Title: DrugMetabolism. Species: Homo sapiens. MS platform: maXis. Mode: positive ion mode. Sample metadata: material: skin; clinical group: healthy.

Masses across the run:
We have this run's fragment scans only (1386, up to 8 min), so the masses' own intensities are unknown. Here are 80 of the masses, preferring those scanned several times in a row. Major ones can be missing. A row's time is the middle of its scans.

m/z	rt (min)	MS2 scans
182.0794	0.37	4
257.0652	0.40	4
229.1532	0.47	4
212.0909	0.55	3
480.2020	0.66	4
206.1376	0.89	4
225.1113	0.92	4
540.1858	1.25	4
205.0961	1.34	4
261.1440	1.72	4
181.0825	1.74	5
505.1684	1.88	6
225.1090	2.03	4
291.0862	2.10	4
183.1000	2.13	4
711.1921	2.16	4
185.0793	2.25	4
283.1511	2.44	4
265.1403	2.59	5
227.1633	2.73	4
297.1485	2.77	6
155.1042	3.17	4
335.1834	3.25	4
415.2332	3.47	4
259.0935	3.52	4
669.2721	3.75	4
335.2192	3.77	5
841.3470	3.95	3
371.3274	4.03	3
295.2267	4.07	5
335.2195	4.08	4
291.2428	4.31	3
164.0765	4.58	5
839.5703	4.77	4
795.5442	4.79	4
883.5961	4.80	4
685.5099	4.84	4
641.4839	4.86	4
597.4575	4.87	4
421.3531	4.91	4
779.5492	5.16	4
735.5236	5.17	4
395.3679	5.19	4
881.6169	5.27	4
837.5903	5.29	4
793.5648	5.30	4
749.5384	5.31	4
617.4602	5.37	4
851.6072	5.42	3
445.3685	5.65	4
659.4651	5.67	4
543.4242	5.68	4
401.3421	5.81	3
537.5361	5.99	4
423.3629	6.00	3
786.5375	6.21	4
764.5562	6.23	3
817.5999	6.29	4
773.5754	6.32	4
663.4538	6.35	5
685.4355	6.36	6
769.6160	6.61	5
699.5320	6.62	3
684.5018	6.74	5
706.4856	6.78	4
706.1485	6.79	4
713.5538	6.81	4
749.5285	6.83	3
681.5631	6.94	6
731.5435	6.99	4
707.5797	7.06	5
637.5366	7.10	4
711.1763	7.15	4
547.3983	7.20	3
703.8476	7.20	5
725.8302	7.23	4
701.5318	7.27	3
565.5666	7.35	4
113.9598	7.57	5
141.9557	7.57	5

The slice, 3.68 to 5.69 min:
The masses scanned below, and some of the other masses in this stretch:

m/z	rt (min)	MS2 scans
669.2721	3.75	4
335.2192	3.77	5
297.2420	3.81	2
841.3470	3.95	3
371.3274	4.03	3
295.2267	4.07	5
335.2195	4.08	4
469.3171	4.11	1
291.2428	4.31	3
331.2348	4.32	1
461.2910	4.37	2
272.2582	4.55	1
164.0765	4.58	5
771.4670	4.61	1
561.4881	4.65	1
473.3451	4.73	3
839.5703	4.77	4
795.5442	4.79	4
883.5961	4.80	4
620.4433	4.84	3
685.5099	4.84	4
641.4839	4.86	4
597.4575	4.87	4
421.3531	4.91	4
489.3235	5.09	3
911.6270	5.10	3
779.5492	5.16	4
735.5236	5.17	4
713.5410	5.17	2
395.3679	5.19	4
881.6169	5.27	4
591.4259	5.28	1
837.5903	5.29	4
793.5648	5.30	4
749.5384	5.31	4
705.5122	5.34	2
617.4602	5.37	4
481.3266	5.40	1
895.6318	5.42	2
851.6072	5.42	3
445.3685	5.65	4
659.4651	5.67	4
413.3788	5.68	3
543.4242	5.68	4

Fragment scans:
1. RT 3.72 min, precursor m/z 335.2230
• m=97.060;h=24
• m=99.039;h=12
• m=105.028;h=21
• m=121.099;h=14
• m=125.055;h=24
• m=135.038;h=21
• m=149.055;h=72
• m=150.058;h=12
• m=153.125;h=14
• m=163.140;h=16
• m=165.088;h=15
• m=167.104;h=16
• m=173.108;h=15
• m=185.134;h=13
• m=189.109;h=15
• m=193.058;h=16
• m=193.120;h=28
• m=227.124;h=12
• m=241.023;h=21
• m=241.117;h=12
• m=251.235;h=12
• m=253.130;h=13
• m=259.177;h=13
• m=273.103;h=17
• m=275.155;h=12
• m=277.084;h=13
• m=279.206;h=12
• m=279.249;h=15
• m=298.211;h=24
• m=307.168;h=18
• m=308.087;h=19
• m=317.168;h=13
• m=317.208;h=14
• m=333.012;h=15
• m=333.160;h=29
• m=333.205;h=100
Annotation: Best ion formula, uncertain: C20H31O4+. A better scan would help confirm this.

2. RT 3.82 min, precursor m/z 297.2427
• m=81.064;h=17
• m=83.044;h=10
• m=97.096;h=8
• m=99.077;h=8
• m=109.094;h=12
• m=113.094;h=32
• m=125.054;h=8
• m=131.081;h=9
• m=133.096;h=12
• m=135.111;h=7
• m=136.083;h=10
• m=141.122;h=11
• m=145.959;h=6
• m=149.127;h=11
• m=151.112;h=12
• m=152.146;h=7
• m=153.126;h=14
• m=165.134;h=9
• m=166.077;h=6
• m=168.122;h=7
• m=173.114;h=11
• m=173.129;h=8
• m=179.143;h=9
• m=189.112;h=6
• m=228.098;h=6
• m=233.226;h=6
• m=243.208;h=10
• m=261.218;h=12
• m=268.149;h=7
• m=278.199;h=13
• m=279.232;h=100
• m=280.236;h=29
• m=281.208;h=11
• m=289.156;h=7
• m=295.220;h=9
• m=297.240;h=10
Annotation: The ion is C18H33O3+. (p = 0.98).
Peak formulas, by exact mass: 113.094: C7H13O+; 151.112: C10H15O+; 153.126: C10H17O+; 179.143: C12H19O+; 233.226: C17H29+; 243.208: C18H27+; 261.218: C18H29O+; 279.232: C18H31O2+; 281.208: C17H29O3+; 297.240: C18H33O3+ precursor

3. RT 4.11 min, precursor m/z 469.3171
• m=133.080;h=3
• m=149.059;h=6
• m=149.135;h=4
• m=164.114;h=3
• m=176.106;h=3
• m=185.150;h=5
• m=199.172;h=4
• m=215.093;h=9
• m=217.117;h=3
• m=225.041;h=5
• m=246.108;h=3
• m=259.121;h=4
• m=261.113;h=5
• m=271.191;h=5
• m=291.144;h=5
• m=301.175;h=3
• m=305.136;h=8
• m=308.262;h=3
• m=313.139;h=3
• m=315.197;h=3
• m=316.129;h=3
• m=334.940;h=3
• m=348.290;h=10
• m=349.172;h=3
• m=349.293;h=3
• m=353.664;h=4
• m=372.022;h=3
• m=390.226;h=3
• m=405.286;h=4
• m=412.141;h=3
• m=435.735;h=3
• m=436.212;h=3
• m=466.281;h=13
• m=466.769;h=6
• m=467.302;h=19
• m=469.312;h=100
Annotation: Best ion formula, uncertain: C24H46NaO7+. This ion alone may not settle the call.

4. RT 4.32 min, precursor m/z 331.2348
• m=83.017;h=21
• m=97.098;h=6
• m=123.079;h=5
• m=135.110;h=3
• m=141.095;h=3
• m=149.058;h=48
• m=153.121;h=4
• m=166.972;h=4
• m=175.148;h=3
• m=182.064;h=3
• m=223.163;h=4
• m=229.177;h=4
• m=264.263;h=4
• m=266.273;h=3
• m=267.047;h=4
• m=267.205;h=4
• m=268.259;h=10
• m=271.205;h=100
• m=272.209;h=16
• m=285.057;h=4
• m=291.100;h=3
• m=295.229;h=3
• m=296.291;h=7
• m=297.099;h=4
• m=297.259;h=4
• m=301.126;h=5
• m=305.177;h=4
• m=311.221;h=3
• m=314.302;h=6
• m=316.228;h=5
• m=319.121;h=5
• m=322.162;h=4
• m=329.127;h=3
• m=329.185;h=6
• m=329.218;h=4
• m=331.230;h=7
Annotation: Candidate ion formulas, none certain: C20H31N2O2+, score 0.08. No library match.

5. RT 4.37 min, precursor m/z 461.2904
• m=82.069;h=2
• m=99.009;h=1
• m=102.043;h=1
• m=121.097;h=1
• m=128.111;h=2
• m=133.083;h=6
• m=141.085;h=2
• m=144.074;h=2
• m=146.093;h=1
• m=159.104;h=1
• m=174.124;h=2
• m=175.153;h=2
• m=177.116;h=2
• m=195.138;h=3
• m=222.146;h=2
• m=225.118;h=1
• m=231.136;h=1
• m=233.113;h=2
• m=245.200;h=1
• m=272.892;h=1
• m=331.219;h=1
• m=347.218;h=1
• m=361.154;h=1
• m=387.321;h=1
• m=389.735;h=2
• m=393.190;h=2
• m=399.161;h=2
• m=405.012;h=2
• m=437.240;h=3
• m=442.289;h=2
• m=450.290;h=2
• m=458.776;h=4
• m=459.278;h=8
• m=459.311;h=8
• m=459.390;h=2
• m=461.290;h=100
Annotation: Low-mass fragments fit 144.074 C5H10N3O2+, 99.009 C4H3O3+. No confident formula. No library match.

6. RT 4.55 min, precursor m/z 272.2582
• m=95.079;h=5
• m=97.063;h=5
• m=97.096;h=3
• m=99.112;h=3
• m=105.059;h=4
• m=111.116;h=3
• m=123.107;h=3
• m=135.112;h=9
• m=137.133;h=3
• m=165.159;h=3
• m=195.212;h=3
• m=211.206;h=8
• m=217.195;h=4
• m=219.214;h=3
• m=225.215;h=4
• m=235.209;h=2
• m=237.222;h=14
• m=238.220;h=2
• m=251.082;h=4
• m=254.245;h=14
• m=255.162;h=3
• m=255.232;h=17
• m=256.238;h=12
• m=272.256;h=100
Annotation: Ion C16H34NO2+, likely [M+H]+ of C16H33NO2; structure open. (p = 0.79).
Peak formulas, by exact mass: 111.116: C8H15+; 137.133: C10H17+; 211.206: C14H27O+; 237.222: C16H29O+; 254.245: C16H32NO+; 255.232: C16H31O2+; 272.256: C16H34NO2+ precursor

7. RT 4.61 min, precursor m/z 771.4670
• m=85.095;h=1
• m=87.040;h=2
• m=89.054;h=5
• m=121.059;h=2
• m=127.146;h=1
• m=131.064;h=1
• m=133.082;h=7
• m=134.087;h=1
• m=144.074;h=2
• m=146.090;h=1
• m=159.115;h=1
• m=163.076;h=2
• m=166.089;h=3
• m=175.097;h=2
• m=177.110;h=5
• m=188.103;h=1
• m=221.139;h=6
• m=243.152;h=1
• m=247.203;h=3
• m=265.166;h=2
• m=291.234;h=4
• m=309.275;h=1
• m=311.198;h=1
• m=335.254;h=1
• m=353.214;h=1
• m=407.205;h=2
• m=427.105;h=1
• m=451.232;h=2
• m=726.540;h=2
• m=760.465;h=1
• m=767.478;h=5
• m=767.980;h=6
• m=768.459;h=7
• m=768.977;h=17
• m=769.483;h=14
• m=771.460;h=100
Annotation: Low-mass fragments fit 146.090 C5H12N3O2+, 127.146 C9H19+. No confident formula. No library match.

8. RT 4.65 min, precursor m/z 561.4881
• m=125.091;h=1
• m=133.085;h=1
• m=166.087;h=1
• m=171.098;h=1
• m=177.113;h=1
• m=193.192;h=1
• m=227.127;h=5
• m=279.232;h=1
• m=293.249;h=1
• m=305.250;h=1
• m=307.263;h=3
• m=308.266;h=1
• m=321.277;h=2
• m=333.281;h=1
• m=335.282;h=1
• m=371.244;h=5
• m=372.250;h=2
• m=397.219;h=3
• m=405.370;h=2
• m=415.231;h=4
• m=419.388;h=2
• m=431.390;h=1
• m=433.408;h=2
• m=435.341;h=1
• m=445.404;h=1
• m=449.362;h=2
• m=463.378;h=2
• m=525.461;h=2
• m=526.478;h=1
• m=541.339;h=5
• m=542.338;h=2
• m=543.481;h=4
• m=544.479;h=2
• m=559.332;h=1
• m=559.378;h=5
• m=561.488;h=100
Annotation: Best ion formula, uncertain: C36H65O4+. A better scan would help confirm this.

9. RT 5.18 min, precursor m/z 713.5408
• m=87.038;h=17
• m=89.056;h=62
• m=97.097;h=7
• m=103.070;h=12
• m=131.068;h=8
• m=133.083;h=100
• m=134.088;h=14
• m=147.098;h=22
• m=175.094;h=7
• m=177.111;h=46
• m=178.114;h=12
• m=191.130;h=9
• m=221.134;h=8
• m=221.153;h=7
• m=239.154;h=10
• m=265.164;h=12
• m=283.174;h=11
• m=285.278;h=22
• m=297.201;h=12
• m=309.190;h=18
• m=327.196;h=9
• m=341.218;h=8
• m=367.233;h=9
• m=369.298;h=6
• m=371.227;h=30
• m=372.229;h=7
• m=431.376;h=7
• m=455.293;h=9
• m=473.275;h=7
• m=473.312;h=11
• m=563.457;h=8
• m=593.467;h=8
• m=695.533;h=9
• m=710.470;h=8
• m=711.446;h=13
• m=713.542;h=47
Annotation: Best ion formula, uncertain: C37H77O12+. Some main peaks are unassigned, so the spectrum may be mixed.

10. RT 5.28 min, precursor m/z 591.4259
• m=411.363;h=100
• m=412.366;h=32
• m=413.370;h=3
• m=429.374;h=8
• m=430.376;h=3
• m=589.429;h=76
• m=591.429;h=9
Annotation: Ion C35H59O7+, likely [M+H]+ of C35H58O7; structure open.

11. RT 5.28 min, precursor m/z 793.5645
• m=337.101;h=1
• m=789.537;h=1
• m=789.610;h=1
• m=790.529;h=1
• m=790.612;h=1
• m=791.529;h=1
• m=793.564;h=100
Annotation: Best ion formula, uncertain: C44H83NaO8P+. This ion alone may not settle the call.

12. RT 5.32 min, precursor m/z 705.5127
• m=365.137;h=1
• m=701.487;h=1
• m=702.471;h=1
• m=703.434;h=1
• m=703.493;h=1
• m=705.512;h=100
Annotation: Best ion formula, uncertain: C36H74NaO11+. This ion alone may not settle the call.

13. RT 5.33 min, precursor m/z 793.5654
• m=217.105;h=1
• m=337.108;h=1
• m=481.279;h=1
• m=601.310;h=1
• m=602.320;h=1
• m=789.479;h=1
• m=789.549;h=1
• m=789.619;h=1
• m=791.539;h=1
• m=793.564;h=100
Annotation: Best ion formula, uncertain: C40H82NaO13+. This ion alone may not settle the call.

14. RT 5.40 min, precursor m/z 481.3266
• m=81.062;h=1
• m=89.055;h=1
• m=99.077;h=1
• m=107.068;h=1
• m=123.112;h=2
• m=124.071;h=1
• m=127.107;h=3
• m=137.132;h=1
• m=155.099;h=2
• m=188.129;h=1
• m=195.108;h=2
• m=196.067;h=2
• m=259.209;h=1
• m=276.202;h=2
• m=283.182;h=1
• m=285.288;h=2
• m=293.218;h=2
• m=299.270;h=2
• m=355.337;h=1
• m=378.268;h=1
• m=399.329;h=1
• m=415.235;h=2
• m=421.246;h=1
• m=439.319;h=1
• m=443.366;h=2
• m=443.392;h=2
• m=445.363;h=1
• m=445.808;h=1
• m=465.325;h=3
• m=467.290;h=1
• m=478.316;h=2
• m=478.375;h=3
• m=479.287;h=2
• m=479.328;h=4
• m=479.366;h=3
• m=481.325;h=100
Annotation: Best ion formula, uncertain: C29H46NaO4+. This ion alone may not settle the call.

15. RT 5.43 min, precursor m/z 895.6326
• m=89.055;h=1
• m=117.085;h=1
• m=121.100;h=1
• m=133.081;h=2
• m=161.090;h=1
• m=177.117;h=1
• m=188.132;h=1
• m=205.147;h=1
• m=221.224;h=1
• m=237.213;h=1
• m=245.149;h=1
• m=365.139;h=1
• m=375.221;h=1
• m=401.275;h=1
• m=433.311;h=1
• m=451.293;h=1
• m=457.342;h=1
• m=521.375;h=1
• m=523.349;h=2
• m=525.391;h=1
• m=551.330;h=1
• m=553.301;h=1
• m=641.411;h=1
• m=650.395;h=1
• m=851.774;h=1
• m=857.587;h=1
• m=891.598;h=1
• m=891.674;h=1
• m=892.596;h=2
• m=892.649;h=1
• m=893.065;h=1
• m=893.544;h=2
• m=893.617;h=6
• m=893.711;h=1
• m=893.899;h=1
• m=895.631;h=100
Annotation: Low-mass fragments fit 161.090 C6H13N2O3+. No confident formula. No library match.

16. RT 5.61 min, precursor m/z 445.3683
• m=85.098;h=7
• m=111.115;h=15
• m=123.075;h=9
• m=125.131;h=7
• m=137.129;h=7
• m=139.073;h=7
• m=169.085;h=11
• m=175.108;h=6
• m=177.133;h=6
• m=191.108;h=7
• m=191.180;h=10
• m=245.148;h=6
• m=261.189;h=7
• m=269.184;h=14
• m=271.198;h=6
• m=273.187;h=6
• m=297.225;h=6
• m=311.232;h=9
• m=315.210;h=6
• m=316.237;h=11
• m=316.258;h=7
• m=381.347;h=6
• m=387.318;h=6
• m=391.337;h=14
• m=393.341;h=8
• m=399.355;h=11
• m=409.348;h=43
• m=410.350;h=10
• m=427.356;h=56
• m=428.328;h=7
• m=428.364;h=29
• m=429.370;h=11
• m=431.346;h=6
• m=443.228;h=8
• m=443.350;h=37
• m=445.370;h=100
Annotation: Best ion formula, uncertain: C29H49O3+. (p = 0.88).
Peak formulas, by exact mass: 111.115: C8H15+; 125.131: C9H17+; 169.085: C9H13O3+; 191.180: C14H23+; 273.187: C18H25O2+; 381.347: C28H45+; 391.337: C29H43+; 409.348: C29H45O+; 427.356: C29H47O2+; 431.346: C28H47O3+; 445.370: C29H49O3+ precursor

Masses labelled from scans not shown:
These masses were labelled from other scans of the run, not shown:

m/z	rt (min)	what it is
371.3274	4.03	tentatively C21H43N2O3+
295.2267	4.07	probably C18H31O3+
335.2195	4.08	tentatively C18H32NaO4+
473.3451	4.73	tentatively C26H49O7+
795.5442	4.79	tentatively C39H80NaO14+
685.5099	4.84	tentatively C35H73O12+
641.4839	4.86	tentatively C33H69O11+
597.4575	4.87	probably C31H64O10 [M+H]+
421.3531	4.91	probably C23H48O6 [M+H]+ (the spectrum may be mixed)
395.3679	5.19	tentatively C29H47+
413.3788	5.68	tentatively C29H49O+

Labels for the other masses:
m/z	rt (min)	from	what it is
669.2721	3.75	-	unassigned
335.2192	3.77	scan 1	tentatively C20H31O4+
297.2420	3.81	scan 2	C18H33O3+
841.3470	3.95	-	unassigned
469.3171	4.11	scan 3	tentatively C24H46NaO7+
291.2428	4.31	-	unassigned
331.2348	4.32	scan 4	unassigned
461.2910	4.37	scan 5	unassigned
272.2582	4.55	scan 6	probably C16H33NO2 [M+H]+
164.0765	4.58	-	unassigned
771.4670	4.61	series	likely an ethoxylated polymer, one of a series with steps of C2H4O
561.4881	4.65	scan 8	tentatively C36H65O4+
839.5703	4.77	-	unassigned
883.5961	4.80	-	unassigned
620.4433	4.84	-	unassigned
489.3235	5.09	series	likely an ethoxylated polymer, one of a series with steps of C2H4O
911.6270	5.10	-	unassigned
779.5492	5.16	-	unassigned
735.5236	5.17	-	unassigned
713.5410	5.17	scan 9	tentatively C37H77O12+ (the spectrum may be mixed)
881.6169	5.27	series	likely an ethoxylated polymer, one of a series with steps of C2H4O
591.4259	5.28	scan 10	probably C35H58O7 [M+H]+
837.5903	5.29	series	likely an ethoxylated polymer, one of a series with steps of C2H4O
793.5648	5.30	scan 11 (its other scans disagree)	tentatively C44H83NaO8P+, in a PEG-type series, so probably a contaminant
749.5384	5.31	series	likely an ethoxylated polymer, one of a series with steps of C2H4O
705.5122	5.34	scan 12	tentatively C36H74NaO11+, in a PEG-type series, so probably a contaminant
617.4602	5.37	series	likely an ethoxylated polymer, one of a series with steps of C2H4O
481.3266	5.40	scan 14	tentatively C29H46NaO4+
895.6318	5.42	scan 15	unassigned
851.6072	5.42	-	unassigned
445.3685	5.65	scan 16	tentatively C29H49O3+
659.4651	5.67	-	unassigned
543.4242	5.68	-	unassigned